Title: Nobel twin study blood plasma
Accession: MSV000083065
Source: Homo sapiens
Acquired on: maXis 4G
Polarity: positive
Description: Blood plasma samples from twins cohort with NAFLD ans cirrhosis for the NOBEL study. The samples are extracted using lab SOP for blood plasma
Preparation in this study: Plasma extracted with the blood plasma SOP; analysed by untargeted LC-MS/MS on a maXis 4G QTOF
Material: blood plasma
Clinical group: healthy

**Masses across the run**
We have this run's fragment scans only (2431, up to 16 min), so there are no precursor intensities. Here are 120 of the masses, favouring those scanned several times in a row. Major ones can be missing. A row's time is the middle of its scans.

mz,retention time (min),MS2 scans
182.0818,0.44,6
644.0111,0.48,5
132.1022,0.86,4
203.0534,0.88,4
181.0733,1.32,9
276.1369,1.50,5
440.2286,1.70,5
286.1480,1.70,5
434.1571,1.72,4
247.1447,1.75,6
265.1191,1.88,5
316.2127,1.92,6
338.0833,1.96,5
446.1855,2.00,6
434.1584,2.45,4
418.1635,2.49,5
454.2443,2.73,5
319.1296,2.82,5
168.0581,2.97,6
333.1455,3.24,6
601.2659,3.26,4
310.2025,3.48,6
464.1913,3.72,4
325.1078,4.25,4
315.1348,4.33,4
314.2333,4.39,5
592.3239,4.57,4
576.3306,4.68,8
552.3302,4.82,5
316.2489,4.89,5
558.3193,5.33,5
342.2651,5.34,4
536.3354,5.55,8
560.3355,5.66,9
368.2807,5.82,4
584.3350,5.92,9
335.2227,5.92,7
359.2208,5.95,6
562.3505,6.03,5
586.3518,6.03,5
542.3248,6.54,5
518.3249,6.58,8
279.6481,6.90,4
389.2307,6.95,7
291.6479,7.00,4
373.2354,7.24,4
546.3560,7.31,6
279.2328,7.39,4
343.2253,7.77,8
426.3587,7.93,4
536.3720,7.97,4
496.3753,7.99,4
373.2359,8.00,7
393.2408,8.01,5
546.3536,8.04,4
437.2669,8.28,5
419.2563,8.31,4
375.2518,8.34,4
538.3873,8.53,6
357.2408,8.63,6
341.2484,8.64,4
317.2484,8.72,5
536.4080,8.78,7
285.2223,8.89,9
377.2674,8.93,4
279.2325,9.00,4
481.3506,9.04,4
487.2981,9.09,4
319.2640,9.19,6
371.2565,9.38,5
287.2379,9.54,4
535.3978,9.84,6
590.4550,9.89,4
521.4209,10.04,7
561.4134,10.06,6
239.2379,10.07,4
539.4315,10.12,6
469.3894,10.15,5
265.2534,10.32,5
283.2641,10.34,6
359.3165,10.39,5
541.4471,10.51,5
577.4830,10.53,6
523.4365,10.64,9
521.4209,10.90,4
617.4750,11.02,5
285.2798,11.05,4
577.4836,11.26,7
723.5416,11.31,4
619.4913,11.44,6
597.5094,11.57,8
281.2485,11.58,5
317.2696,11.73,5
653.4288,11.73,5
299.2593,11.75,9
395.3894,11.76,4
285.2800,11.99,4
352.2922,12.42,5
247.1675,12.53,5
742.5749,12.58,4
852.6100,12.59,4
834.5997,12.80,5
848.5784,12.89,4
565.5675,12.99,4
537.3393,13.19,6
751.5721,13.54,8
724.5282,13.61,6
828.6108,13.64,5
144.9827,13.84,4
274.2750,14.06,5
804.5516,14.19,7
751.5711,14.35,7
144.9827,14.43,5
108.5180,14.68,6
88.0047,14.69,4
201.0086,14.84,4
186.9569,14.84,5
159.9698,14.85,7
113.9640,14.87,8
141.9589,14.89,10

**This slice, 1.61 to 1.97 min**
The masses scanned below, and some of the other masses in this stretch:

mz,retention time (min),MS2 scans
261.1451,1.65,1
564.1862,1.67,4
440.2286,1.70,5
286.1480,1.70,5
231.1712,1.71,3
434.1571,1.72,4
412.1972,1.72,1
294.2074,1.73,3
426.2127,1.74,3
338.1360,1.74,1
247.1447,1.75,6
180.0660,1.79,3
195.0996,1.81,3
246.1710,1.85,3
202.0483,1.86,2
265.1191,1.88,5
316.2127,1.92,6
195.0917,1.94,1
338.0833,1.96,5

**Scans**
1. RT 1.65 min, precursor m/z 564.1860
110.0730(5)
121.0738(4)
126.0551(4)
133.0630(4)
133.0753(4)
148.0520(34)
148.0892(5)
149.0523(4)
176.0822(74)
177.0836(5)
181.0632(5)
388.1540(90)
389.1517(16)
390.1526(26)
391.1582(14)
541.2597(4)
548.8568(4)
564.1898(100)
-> C25H31ClN5O8+; most likely C25H30ClN5O8 as [M+H]+. No structure assigned. (p = 0.94).
Ranked candidates for C25H30ClN5O8 [M+H]+: O=C(O)C1OC(Oc2ccc(N3CCN(CCCn4nc5ccccn5c4=O)CC3)cc2Cl)C(O)C(O)C1O (in silico), p=0.21; other, p=0.79
Assigned peaks: m/z 564.1898 C25H31ClN5O8+ (precursor); m/z 388.1540 C19H23ClN5O2+; m/z 181.0632 C7H14ClO3+; m/z 176.0822 C9H10N3O+; m/z 148.0892 C7H15ClN+; m/z 148.0520 C6H11ClNO+

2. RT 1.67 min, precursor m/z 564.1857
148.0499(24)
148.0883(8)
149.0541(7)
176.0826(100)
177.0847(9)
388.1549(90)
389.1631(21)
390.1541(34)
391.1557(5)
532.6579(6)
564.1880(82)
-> C25H31ClN5O8+; most likely C25H30ClN5O8 as [M+H]+. No structure assigned. (p = 0.95). Class: Diazinanes.
Ranked candidates for C25H30ClN5O8 [M+H]+: O=C(O)C1OC(Oc2ccc(N3CCN(CCCn4nc5ccccn5c4=O)CC3)cc2Cl)C(O)C(O)C1O (in silico), p=0.21; other, p=0.79
Assigned peaks: m/z 564.1880 C25H31ClN5O8+ (precursor); m/z 388.1549 C19H23ClN5O2+; m/z 176.0826 C9H10N3O+

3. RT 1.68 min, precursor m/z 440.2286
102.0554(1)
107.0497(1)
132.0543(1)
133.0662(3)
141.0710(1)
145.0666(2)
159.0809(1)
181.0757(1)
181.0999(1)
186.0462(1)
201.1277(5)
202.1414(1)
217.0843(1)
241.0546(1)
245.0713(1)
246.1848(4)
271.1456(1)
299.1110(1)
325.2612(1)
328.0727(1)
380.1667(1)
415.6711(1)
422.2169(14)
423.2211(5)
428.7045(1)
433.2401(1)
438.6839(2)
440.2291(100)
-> Ion formula C22H34NO8+; adduct and structure open. (p = 0.97).
Assigned peaks: m/z 440.2291 C22H34NO8+ (precursor); m/z 422.2169 C22H32NO7+; m/z 246.1848 C16H24NO+; m/z 201.1277 C14H17O+; m/z 159.0809 C11H11O+; m/z 141.0710 C11H9+; m/z 107.0497 C7H7O+; m/z 102.0554 C4H8NO2+

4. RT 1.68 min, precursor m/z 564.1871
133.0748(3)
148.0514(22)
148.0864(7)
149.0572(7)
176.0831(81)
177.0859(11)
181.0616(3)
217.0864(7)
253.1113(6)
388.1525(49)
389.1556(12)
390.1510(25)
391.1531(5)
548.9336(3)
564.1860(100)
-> C25H31ClN5O8+; most likely C25H30ClN5O8 as [M+H]+. No structure assigned. (p = 0.94). Class: Diazinanes.
Ranked candidates for C25H30ClN5O8 [M+H]+: O=C(O)C1OC(Oc2ccc(N3CCN(CCCn4nc5ccccn5c4=O)CC3)cc2Cl)C(O)C(O)C1O (in silico), p=0.21; other, p=0.79
Assigned peaks: m/z 564.1860 C25H31ClN5O8+ (precursor); m/z 253.1113 C13H18ClN2O+; m/z 181.0616 C8H9N2O3+; m/z 148.0864 C8H10N3+; m/z 148.0514 C7H6N3O+

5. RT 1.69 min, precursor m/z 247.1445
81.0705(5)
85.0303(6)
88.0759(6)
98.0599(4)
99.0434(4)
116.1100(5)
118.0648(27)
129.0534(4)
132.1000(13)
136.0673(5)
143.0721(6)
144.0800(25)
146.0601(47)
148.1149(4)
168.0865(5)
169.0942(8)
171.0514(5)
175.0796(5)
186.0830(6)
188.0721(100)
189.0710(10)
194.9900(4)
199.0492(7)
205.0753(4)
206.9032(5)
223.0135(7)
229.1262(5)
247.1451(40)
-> Ion formula C14H19N2O2+; adduct and structure open. (p = 0.99).
Assigned peaks: m/z 247.1451 C14H19N2O2+ (precursor); m/z 188.0721 C11H10NO2+; m/z 146.0601 C9H8NO+; m/z 118.0648 C8H8N+; m/z 99.0434 C5H7O2+; m/z 98.0599 C5H8NO+; m/z 88.0759 C4H10NO+; m/z 81.0705 C6H9+

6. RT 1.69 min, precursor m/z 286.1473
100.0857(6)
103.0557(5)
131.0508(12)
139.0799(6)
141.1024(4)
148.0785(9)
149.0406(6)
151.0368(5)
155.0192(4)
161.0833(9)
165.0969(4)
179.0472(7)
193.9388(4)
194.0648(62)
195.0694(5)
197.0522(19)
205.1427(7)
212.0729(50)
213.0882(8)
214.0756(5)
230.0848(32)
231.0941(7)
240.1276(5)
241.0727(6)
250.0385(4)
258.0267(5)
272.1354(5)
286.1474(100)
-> Ion formula probably C14H24NO3S+. A better scan would help confirm this.

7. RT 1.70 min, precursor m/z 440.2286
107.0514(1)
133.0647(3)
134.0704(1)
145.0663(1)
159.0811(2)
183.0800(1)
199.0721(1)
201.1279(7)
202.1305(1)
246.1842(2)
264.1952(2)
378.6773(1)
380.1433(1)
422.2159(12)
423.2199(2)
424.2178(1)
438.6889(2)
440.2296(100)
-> C22H34NO8+; most likely C22H33NO8 as [M+H]+. No structure assigned. (p = 0.96).
Ranked candidates for C22H33NO8 [M+H]+: CN(C)CC(c1ccc(OC2OC(C(=O)O)C(O)C(O)C2O)cc1)C1(O)CCCCC1, p=0.47; CN(C)CC(c1ccc(O)cc1)C1(OC2OC(C(=O)O)C(O)C(O)C2O)CCCCC1 (in silico), p=0.08; other, p=0.45
Assigned peaks: m/z 440.2296 C22H34NO8+ (precursor); m/z 422.2159 C22H32NO7+; m/z 264.1952 C16H26NO2+; m/z 201.1279 C14H17O+; m/z 183.0800 C13H11O+; m/z 159.0811 C11H11O+; m/z 133.0647 C9H9O+

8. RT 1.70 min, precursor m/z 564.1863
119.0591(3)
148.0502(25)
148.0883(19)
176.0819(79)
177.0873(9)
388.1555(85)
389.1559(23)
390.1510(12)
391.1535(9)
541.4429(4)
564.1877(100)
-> C25H31ClN5O8+; most likely C25H30ClN5O8 as [M+H]+. No structure assigned. (p = 0.95).
Ranked candidates for C25H30ClN5O8 [M+H]+: O=C(O)C1OC(Oc2ccc(N3CCN(CCCn4nc5ccccn5c4=O)CC3)cc2Cl)C(O)C(O)C1O (in silico), p=0.21; other, p=0.79
Assigned peaks: m/z 564.1877 C25H31ClN5O8+ (precursor); m/z 176.0819 C9H10N3O+; m/z 148.0883 C7H15ClN+; m/z 148.0502 C7H6N3O+

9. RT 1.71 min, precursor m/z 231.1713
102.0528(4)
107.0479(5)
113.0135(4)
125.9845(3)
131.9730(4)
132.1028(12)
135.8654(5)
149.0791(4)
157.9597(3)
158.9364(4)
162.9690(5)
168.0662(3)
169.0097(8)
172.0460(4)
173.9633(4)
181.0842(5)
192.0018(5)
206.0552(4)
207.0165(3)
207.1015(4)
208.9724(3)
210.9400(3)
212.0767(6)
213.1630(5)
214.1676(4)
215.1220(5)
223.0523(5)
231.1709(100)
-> Ion formula probably C11H23N2O3+. A better scan would help confirm this.

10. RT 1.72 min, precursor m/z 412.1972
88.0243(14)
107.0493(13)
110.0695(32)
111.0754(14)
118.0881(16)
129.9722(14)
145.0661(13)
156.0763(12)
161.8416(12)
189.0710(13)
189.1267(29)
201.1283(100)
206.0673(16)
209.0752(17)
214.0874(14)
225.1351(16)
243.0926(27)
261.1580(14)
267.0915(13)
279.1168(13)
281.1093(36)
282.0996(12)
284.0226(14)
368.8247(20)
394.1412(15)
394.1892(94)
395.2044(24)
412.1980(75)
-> Small ions: 156.0763 C6H10N3O2+. No formula scored well. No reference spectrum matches.

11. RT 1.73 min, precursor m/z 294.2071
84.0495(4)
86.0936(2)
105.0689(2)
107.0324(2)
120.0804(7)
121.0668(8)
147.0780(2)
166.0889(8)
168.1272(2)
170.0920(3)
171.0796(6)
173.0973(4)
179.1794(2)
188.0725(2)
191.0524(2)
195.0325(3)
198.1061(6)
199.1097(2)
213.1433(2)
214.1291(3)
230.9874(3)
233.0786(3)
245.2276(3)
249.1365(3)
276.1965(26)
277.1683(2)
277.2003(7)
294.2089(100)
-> C17H28NO3+; most likely C17H27NO3 as [M+H]+. No structure assigned.

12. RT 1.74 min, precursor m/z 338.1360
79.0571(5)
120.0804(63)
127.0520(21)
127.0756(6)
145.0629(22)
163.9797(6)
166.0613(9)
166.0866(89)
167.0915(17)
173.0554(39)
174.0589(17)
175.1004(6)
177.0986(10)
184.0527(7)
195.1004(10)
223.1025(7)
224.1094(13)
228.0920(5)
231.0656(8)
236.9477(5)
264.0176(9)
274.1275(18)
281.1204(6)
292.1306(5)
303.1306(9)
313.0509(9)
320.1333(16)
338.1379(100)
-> Ion formula probably C15H20N3O6+. (p = 0.56).
Ranked candidates for C15H19N3O6 [M+H]+: Asp-Gly-Phe, NC(CC(=O)O)C(=O)NCC(=O)NC(Cc1ccccc1)C(=O)O, p=0.21; Gly-Asp-Phe, NCC(=O)NC(CC(=O)O)C(=O)NC(Cc1ccccc1)C(=O)O, p=0.10; other, p=0.69
Assigned peaks: m/z 338.1379 C15H20N3O6+ (precursor); m/z 292.1306 C14H18N3O4+; m/z 231.0656 C13H11O4+; m/z 195.1004 C9H13N3O2+•; m/z 173.0554 C6H9N2O4+; m/z 166.0866 C9H12NO2+; m/z 166.0613 C7H8N3O2+; m/z 145.0629 C8H7N3+•; m/z 127.0756 C7H11O2+; m/z 120.0804 C8H10N+

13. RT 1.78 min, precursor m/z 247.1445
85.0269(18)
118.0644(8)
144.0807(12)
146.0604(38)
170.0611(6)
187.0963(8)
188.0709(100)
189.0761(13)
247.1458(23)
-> Ion formula C14H19N2O2+; adduct and structure open. A better scan would help confirm this. (p = 0.97).
Assigned peaks: m/z 247.1458 C14H19N2O2+ (precursor); m/z 188.0709 C11H10NO2+; m/z 170.0611 C11H8NO+; m/z 146.0604 C9H8NO+; m/z 144.0807 C10H10N+

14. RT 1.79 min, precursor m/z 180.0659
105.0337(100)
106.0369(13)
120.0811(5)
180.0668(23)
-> Ion formula C9H10NO3+; adduct and structure open. (p = 1.00). Class: Benzene and substituted derivatives.
Assigned peaks: m/z 180.0668 C9H10NO3+ (precursor); m/z 105.0337 C7H5O+

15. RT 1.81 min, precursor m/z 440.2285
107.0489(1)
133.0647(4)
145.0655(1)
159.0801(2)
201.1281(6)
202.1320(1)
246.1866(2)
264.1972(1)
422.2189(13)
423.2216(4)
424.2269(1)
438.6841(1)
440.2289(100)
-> C22H34NO8+; most likely C22H33NO8 as [M+H]+. No structure assigned. (p = 0.98).
Ranked candidates for C22H33NO8 [M+H]+: CN(C)CC(c1ccc(OC2OC(C(=O)O)C(O)C(O)C2O)cc1)C1(O)CCCCC1, p=0.47; CN(C)CC(c1ccc(O)cc1)C1(OC2OC(C(=O)O)C(O)C(O)C2O)CCCCC1 (in silico), p=0.08; other, p=0.45
Assigned peaks: m/z 440.2289 C22H34NO8+ (precursor); m/z 422.2189 C22H32NO7+; m/z 264.1972 C16H26NO2+; m/z 246.1866 C16H24NO+; m/z 201.1281 C14H17O+; m/z 159.0801 C11H11O+; m/z 145.0655 C10H9O+; m/z 133.0647 C9H9O+; m/z 107.0489 C7H7O+

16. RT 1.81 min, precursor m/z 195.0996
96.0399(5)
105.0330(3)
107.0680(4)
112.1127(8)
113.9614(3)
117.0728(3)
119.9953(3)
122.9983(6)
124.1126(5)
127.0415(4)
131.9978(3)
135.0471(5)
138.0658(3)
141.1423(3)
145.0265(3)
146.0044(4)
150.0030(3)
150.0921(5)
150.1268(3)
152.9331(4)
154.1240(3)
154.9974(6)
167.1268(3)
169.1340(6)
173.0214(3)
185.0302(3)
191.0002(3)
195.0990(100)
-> Ion formula probably C9H16NaO3+. A better scan would help confirm this.

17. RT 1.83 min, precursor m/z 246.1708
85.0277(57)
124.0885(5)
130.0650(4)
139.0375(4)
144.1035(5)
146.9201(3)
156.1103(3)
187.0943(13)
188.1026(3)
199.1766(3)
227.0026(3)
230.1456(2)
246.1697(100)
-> Ion formula C12H24NO4+; adduct and structure open. (p = 0.94).
Assigned peaks: m/z 246.1697 C12H24NO4+ (precursor); m/z 130.0650 C9H8N+; m/z 85.0277 C4H5O2+

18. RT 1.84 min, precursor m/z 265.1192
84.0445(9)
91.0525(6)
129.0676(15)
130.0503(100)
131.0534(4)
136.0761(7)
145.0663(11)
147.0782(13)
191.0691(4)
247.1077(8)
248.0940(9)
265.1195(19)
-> C13H16N2O4, seen as [M+H]+. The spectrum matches Phenylacetylglutamine, N=C(O)CCC(N=C(O)Cc1ccccc1)C(=O)O (MSI level 2).
Assigned peaks: m/z 265.1195 C13H17N2O4+ (precursor); m/z 247.1077 C13H15N2O3+; m/z 136.0761 C8H10NO+ (piece *N=C(O)Cc1ccccc1); m/z 130.0503 C5H8NO3+ (piece *C(CCC(=N)O)C(=O)O); m/z 84.0445 C4H6NO+

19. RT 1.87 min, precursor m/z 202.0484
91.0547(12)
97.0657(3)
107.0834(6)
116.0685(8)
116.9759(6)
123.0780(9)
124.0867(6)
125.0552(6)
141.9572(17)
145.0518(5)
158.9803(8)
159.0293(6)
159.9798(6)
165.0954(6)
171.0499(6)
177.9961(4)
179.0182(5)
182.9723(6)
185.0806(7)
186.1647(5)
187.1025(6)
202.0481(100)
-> Ion formula C9H9NNaO3+; adduct and structure open. This ion alone may not settle the call.

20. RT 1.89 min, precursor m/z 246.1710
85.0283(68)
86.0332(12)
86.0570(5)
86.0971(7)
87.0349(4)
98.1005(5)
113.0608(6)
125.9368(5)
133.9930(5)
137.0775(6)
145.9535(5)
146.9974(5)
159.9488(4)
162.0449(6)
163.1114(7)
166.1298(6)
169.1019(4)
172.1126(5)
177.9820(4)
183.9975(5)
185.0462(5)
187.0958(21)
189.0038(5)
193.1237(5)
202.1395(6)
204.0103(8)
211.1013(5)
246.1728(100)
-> Small ions: 113.0608 C6H9O2+, 86.0971 C5H12N+, 85.0283 C4H5O2+. Formula candidates: C12H24NO4+, score 0.25. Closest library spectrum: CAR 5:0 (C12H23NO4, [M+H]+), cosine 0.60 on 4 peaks; too weak to name it.

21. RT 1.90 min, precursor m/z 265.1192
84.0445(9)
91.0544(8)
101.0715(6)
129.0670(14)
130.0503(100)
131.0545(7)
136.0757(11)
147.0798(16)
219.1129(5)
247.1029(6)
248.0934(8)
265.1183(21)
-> Putatively Phenylacetylglutamine (C13H16N2O4, [M+H]+): N=C(O)CCC(N=C(O)Cc1ccccc1)C(=O)O.
Assigned peaks: m/z 265.1183 C13H17N2O4+ (precursor); m/z 248.0934 C13H14NO4+; m/z 147.0798 C10H11O+; m/z 136.0757 C8H10NO+ (piece *N=C(O)Cc1ccccc1); m/z 130.0503 C5H8NO3+ (piece *C(CCC(=N)O)C(=O)O); m/z 129.0670 C5H9N2O2+; m/z 101.0715 C4H9N2O+; m/z 91.0544 C7H7+ benzyl/tropylium; m/z 84.0445 C4H6NO+

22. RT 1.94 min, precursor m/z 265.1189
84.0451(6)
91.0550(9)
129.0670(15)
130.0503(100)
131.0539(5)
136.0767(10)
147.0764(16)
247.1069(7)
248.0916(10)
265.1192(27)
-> Phenylacetylglutamine, C13H16N2O4, [M+H]+, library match (level 2). SMILES N=C(O)CCC(N=C(O)Cc1ccccc1)C(=O)O.
Assigned peaks: m/z 265.1192 C13H17N2O4+ (precursor); m/z 248.0916 C13H14NO4+; m/z 247.1069 C13H15N2O3+; m/z 147.0764 C5H11N2O3+; m/z 136.0767 C8H10NO+ (piece *N=C(O)Cc1ccccc1); m/z 130.0503 C5H8NO3+ (piece *C(CCC(=N)O)C(=O)O); m/z 129.0670 C5H9N2O2+; m/z 91.0550 C7H7+ benzyl/tropylium; m/z 84.0451 C4H6NO+

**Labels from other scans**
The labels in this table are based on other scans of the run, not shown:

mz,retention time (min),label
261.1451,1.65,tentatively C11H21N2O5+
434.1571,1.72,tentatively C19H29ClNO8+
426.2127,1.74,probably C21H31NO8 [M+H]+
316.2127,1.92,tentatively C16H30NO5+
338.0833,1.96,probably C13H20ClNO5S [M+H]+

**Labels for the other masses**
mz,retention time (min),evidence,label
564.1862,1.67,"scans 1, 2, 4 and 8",probably C25H30ClN5O8 [M+H]+
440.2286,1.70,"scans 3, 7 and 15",probably C22H33NO8 [M+H]+
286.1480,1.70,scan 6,tentatively C14H24NO3S+
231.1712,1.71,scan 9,tentatively C11H23N2O3+
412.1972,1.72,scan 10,not assigned
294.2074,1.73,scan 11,probably C17H27NO3 [M+H]+
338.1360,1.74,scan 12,tentatively C15H20N3O6+
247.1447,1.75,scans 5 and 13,C14H19N2O2+
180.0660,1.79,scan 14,C9H10NO3+
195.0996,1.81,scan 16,tentatively C9H16NaO3+
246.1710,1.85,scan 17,C12H24NO4+
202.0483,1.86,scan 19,probably C9H9NNaO3+
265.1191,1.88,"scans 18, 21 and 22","putatively Phenylacetylglutamine, C13H16N2O4 [M+H]+"
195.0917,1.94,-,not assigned